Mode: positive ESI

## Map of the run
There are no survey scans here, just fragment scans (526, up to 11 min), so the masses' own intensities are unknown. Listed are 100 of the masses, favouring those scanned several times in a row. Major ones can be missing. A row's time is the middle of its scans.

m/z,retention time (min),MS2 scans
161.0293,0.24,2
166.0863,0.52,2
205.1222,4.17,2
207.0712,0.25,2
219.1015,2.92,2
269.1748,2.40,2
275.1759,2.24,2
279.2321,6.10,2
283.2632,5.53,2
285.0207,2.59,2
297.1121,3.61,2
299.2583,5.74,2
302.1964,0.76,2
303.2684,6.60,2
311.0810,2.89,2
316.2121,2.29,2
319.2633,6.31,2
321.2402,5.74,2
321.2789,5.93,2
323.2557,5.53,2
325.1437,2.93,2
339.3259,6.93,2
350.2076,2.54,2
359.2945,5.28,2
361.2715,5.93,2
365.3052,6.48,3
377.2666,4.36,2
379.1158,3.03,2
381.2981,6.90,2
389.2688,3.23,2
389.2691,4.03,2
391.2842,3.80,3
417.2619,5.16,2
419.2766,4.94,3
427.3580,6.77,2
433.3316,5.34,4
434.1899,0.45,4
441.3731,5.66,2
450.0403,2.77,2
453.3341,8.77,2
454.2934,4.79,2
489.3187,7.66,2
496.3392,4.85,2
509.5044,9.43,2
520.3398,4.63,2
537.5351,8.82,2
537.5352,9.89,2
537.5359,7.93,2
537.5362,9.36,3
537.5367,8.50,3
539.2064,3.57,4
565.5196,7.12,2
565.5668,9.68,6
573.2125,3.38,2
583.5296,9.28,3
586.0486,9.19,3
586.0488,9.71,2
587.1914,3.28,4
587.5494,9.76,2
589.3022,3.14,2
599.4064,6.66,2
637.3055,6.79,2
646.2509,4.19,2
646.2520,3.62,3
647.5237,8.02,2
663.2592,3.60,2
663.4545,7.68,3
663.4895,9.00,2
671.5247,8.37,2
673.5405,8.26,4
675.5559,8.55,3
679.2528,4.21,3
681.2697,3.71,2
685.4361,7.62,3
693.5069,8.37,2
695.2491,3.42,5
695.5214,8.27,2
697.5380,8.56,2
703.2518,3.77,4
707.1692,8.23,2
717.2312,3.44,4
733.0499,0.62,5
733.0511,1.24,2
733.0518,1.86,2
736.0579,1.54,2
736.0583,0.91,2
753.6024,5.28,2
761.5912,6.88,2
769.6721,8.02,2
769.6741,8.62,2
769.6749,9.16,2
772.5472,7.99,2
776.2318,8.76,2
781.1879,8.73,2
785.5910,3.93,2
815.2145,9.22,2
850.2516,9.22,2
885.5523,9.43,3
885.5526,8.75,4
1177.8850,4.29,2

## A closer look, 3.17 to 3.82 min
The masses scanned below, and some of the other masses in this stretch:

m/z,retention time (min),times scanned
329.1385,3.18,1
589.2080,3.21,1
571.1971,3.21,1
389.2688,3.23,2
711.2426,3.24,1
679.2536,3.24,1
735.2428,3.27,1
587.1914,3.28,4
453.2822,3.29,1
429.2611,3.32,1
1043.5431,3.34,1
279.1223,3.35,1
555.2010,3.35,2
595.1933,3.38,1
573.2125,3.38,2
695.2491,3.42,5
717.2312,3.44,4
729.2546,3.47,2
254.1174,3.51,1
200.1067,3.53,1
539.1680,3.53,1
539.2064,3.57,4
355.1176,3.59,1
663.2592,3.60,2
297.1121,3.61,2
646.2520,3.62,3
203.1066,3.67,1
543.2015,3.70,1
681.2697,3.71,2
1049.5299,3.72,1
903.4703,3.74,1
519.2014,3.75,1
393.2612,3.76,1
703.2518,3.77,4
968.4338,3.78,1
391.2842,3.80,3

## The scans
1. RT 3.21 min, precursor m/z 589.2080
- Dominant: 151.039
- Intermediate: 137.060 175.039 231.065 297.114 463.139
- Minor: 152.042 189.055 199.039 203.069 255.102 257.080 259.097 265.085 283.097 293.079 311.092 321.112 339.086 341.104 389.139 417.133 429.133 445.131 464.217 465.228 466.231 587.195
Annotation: Small ions: 137.060 C8H9O2+. Tentative formulas, best first: C34H29N4O6+ 0.09.

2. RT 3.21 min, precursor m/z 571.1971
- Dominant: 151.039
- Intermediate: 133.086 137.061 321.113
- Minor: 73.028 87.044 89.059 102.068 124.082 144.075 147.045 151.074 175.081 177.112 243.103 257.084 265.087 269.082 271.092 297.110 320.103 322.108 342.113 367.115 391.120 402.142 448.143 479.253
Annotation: Small ions: 133.086 C6H13O3+, 87.044 C4H7O2+, 73.028 C3H5O2+. Commonly read as 133.086 (polyethylene glycol unit), though other structures fit.

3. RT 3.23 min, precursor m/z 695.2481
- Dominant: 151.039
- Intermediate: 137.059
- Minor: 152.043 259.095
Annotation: The ion is C40H39O11+. This scan alone may not settle the call. Estimated probability 0.92.
Peaks: 137.059 = C8H9O2+; 151.039 = C8H7O3+

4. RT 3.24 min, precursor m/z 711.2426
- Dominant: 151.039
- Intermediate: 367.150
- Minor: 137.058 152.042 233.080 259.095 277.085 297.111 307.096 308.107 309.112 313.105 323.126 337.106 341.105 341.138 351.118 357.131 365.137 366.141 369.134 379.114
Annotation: Best ion formula, uncertain: C40H39O12+. This scan alone may not settle the call. Estimated probability 0.83.
Peaks: 151.039 = C8H7O3+; 233.080 = C13H13O4+; 277.085 = C18H13O3+; 307.096 = C19H15O4+; 309.112 = C19H17O4+; 337.106 = C20H17O5+; 341.138 = C20H21O5+; 365.137 = C22H21O5+; 369.134 = C21H21O6+

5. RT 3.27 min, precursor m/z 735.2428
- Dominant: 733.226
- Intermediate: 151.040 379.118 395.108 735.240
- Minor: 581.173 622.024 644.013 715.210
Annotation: Best ion formula, uncertain: C40H40NaO12+. This scan alone may not settle the call.

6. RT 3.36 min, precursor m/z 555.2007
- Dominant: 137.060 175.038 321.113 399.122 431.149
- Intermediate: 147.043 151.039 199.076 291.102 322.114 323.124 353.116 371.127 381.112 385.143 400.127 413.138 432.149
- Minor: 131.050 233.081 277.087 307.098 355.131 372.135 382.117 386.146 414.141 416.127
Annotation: C33H31O8+; most likely C33H30O8 as [M+H]+. No structure assigned. Estimated probability 0.91.
Peaks: 131.050 = C9H7O+; 137.060 = C8H9O2+; 151.039 = C8H7O3+; 175.038 = C10H7O3+; 199.076 = C13H11O2+; 233.081 = C13H13O4+; 291.102 = C19H15O3+; 321.113 = C20H17O4+; 353.116 = C24H17O3+; 371.127 = C24H19O4+; 381.112 = C25H17O4+; 385.143 = C25H21O4+; 399.122 = C25H19O5+; 413.138 = C26H21O5+; 431.149 = C26H23O6+

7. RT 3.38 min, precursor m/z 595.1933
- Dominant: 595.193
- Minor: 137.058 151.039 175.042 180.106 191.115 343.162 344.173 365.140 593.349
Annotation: Best ion formula, uncertain: C33H32NaO9+. Another ion of the same compound would help confirm this.

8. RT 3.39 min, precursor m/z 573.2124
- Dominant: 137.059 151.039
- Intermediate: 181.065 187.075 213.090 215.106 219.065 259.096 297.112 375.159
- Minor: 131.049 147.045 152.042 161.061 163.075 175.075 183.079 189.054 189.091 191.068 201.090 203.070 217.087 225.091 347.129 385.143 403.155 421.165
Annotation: Best ion formula, uncertain: C33H33O9+. Estimated probability 0.75.
Peaks: 131.049 = C9H7O+; 137.059 = C8H9O2+; 151.039 = C8H7O3+; 161.061 = C10H9O2+; 163.075 = C10H11O2+; 175.075 = C11H11O2+; 181.065 = C13H9O+; 187.075 = C12H11O2+; 189.054 = C11H9O3+; 189.091 = C12H13O2+; 201.090 = C13H13O2+; 203.070 = C12H11O3+; 213.090 = C14H13O2+; 215.106 = C14H15O2+; 219.065 = C12H11O4+; 225.091 = C15H13O2+; 259.096 = C15H15O4+; 297.112 = C18H17O4+; 375.159 = C24H23O4+; 385.143 = C25H21O4+; 403.155 = C25H23O5+; 421.165 = C25H25O6+

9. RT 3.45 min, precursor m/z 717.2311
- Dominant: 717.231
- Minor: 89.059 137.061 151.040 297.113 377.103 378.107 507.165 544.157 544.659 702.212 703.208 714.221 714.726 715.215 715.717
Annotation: The ion is C40H38NaO11+. Another ion of the same compound would help confirm this.

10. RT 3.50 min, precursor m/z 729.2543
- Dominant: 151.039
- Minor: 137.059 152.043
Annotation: C40H41O13+; most likely C40H40O13 as [M+H]+. No structure assigned. Estimated probability 0.84.
Peaks: 137.059 = C8H9O2+; 151.039 = C8H7O3+

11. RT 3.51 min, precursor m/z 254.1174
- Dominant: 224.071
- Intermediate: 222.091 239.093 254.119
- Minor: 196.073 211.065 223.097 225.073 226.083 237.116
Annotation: C16H16NO2+; most likely C16H15NO2 as [M+H]+. No structure assigned. Estimated probability 0.97.
Possible structures for C16H15NO2 [M+H]+ (probability): 5,10-dimethoxy-4-methylbenzo[g]quinoline, COc1c2ccccc2c(OC)c2c(C)ccnc12 0.08; 7-methoxy-9,9-dimethylacridin-2-one, COc1ccc2c(c1)C(C)(C)C1=CC(=O)C=CC1=N2 0.04; other 0.88
Peaks: 222.091 = C15H12NO+ loss of CH4O; 224.071 = C14H10NO2+ loss of C2H6; 239.093 = C15H13NO2+•; 254.119 = C16H16NO2+ precursor

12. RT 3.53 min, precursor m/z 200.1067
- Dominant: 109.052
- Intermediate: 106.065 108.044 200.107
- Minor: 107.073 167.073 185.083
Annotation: [M+H]+ of C13H13NO; a weak lead is 3-(4-methylanilino)phenol, Cc1ccc(Nc2cccc(O)c2)cc1 or something close to it. Estimated probability 0.51.
Peaks: 106.065 = C7H8N+ loss of C6H6O; 108.044 = C6H6NO+ loss of C7H8; 109.052 = C6H7NO+•; 200.107 = C13H14NO+ precursor

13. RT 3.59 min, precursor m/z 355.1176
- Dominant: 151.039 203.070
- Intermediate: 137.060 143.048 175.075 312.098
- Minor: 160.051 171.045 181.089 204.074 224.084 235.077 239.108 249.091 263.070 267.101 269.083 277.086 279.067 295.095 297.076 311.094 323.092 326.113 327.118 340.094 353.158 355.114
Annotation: C20H19O6+; most likely C20H18O6 as [M+H]+. No structure assigned. Estimated probability 0.85.
Possible structures for C20H18O6 [M+H]+ (probability): Preussidone, COc1cc(C2=CC(=O)C(C)(c3ccc(O)c(OC)c3)C2=O)ccc1O 0.19; COc1cc(C2Oc3c(OC)cc(C=CC=O)cc3C2C=O)ccc1O 0.08; COc1cc(C=C(C=O)C(C=O)=Cc2ccc(O)c(OC)c2)ccc1O 0.05; COc1cc(-c2oc(-c3ccc(O)c(OC)c3)c(C=O)c2C)ccc1O (in silico) 0.03; other 0.65
Peaks: 137.060 = C8H9O2+; 143.048 = C10H7O+; 151.039 = C8H7O3+; 171.045 = C11H7O2+; 175.075 = C11H11O2+; 203.070 = C12H11O3+; 239.108 = C16H15O2+; 249.091 = C17H13O2+; 263.070 = C17H11O3+ loss of C3H8O3; 267.101 = C17H15O3+ loss of C3H4O3; 277.086 = C18H13O3+ loss of C2H6O3; 297.076 = C17H13O5+ loss of C3H6O; 323.092 = C19H15O5+ loss of CH4O; 355.114 = C20H19O6+ precursor

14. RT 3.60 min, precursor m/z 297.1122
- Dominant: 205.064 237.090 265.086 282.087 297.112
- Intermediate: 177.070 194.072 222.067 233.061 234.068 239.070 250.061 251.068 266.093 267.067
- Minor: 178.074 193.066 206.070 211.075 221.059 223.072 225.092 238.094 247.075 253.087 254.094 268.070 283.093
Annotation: C18H17O4+; most likely C18H16O4 as [M+H]+. No structure assigned. Estimated probability 0.78.
Possible structures for C18H16O4 [M+H]+ (probability): 5-(4-hydroxy-3-methoxyphenyl)-3-methoxynaphthalen-2-ol, COc1cc(-c2cccc3cc(O)c(OC)cc23)ccc1O 0.37; Dehydroxymethylailanthoidol, C=Cc1cc(OC)c2oc(-c3ccc(O)c(OC)c3)cc2c1 0.11; 8-(4-hydroxy-3-methoxyphenyl)-3-methoxynaphthalen-2-ol, COc1cc(-c2cccc3cc(OC)c(O)cc23)ccc1O 0.09; COc1ccc(C=Cc2cc(OC)c3ccoc3c2)cc1O 0.05; COc1ccc(C=Cc2cc(OC)c3occc3c2)cc1O 0.05; other 0.33
Peaks: 177.070 = C14H9+; 194.072 = C14H10O+•; 205.064 = C15H9O+ loss of C3H8O3; 211.075 = C14H11O2+ loss of C4H6O2; 221.059 = C15H9O2+ loss of C3H8O2; 222.067 = C15H10O2+•; 225.092 = C15H13O2+ loss of C3H4O2; 234.068 = C16H10O2+•; 237.090 = C16H13O2+ loss of C2H4O2; 239.070 = C15H11O3+ loss of C3H6O; 247.075 = C17H11O2+; 253.087 = C16H13O3+ loss of C2H4O; 254.094 = C16H14O3+•; 265.086 = C17H13O3+ loss of CH4O; 266.093 = C17H14O3+•; 297.112 = C18H17O4+ precursor

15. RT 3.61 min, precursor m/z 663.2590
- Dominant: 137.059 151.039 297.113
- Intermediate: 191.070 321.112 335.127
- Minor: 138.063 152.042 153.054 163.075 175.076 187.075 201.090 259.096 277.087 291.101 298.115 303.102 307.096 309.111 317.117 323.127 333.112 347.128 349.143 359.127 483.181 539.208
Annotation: Best ion formula, uncertain: C40H39O9+. Estimated probability 0.59.
Peaks: 137.059 = C8H9O2+; 151.039 = C8H7O3+; 153.054 = C8H9O3+; 163.075 = C10H11O2+; 175.076 = C11H11O2+; 187.075 = C12H11O2+; 191.070 = C11H11O3+; 201.090 = C13H13O2+; 259.096 = C15H15O4+; 277.087 = C18H13O3+; 291.101 = C19H15O3+; 297.113 = C18H17O4+; 303.102 = C20H15O3+; 307.096 = C19H15O4+; 309.111 = C19H17O4+; 317.117 = C21H17O3+; 321.112 = C20H17O4+; 323.127 = C20H19O4+; 333.112 = C21H17O4+; 335.127 = C21H19O4+; 347.128 = C22H19O4+; 349.143 = C22H21O4+; 359.127 = C23H19O4+; 483.181 = C30H27O6+

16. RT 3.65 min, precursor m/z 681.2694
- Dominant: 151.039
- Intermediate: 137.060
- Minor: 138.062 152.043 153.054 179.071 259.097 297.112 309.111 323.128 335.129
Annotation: Tentatively Ramonanin B, (rel)-, C=C1C(c2ccc(O)c(OC)c2)OC(c2ccc(O)c(OC)c2)C12CCC1=C(C2)C(c2ccc(O)c(OC)c2)OC1c1ccc(O)c(OC)c1 (C40H40O10, [M+H]+). Estimated probability 0.67.
Possible structures for C40H40O10 [M+H]+ (probability): Ramonanin B, (rel)-, C=C1C(c2ccc(O)c(OC)c2)OC(c2ccc(O)c(OC)c2)C12CCC1=C(C2)C(c2ccc(O)c(OC)c2)OC1c1ccc(O)c(OC)c1 0.67; other 0.33
Peaks: 137.060 = C8H9O2+; 151.039 = C8H7O3+; 153.054 = C8H9O3+; 179.071 = C10H11O3+; 259.097 = C15H15O4+; 297.112 = C18H17O4+; 309.111 = C19H17O4+; 323.128 = C20H19O4+; 335.129 = C21H19O4+

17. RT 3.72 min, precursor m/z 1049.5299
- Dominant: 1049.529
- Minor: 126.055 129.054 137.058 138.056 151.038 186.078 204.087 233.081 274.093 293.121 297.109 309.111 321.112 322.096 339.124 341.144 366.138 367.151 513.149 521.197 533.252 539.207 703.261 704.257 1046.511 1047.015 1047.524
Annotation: C52H82NaO20+; most likely C52H82O20 as [M+Na]+. No structure assigned. Another ion of the same compound would help confirm this. Estimated probability 0.89.
Peaks: 129.054 = C6H9O3+; 151.038 = C8H7O3+; 233.081 = C13H13O4+; 293.121 = C10H22NaO8+; 297.109 = C16H18NaO4+; 321.112 = C20H17O4+; 341.144 = C13H25O10+; 367.151 = C20H24NaO5+; 513.149 = C37H21O3+; 703.261 = C26H48NaO20+

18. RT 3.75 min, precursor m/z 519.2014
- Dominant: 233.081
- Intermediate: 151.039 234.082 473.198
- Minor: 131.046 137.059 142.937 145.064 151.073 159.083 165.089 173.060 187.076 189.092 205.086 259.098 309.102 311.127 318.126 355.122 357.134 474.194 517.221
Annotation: Best ion formula, uncertain: C30H31O8+. Estimated probability 0.89.
Peaks: 145.064 = C10H9O+; 151.039 = C8H7O3+; 173.060 = C11H9O2+; 187.076 = C12H11O2+; 205.086 = C12H13O3+; 233.081 = C13H13O4+; 311.127 = C19H19O4+; 357.134 = C20H21O6+

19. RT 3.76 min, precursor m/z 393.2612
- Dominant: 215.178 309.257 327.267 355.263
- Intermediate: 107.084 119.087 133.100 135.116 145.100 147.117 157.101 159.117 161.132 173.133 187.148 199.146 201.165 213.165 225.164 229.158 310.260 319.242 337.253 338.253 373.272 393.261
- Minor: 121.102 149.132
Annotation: Small ions: 173.133 C13H17+, 159.117 C12H15+, 157.101 C12H13+, 149.132 C11H17+, 147.117 C11H15+, 121.102 C9H13+.

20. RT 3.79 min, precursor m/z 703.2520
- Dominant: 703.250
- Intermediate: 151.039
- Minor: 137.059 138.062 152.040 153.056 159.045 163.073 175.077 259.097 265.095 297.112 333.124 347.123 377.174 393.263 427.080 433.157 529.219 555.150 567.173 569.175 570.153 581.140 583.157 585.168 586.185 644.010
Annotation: Elutes with scan 16, and together they fit one molecule, C40H40O10, as [M+H]+ there and [M+Na]+ here. That would make the ion C40H40NaO10+.
Possible structures for C40H40O10 [M+Na]+ (probability): Ramonanin B, (rel)-, C=C1C(c2ccc(O)c(OC)c2)OC(c2ccc(O)c(OC)c2)C12CCC1=C(C2)C(c2ccc(O)c(OC)c2)OC1c1ccc(O)c(OC)c1 0.32; other 0.68
Peaks: 137.059 = C8H9O2+; 151.039 = C8H7O3+; 159.045 = C10H7O2+; 163.073 = C8H12NaO2+; 259.097 = C15H15O4+; 297.112 = C18H17O4+; 333.124 = C23H18NaO+; 377.174 = C24H25O4+; 433.157 = C31H22NaO+; 529.219 = C30H34NaO7+; 581.140 = C31H26NaO10+; 583.157 = C31H28NaO10+; 703.250 = C40H40NaO10+ precursor

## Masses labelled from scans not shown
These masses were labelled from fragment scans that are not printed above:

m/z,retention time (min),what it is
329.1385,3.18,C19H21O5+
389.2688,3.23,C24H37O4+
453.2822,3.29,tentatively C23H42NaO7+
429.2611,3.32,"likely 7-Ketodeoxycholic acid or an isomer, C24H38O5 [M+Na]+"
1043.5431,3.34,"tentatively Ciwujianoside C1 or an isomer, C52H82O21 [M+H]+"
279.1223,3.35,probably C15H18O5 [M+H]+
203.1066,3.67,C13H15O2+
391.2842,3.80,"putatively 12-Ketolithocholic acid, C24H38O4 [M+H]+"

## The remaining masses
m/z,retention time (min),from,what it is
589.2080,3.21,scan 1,unlabelled
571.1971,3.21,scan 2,unlabelled
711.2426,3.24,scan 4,tentatively C40H39O12+
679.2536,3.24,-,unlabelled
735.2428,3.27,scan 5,tentatively C40H40NaO12+
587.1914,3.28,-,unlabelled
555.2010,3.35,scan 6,probably C33H30O8 [M+H]+
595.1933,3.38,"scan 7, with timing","tentatively C33H32NaO9+, though it may just be [2M+K]+ of the molecule that gives 279.1223 (C15H18O5)"
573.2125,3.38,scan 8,tentatively C33H33O9+
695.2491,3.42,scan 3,probably C40H39O11+
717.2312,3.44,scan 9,probably C40H38NaO11+
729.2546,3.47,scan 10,probably C40H40O13 [M+H]+
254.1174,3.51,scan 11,probably C16H15NO2 [M+H]+
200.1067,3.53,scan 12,"tentatively 3-(4-methylanilino)phenol or an isomer, C13H13NO [M+H]+"
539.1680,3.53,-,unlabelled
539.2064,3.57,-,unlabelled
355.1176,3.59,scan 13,probably C20H18O6 [M+H]+
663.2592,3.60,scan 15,tentatively C40H39O9+
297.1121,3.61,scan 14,probably C18H16O4 [M+H]+
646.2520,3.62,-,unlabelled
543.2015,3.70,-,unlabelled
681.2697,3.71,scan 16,"tentatively Ramonanin B, (rel)-, C40H40O10 [M+H]+"
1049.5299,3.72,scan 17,probably C52H82O20 [M+Na]+
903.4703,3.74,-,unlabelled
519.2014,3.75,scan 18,tentatively C30H31O8+
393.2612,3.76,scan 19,unlabelled
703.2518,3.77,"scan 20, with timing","probably [M+Na]+ of the molecule that gives 681.2697 (tentatively Ramonanin B, (rel)-)"
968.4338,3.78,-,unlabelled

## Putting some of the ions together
- At 3.71 min, 2 masses probably come from one molecule, tentatively Ramonanin B, (rel)- (C40H40O10): 681.2697 [M+H]+ and 703.2518 [M+Na]+.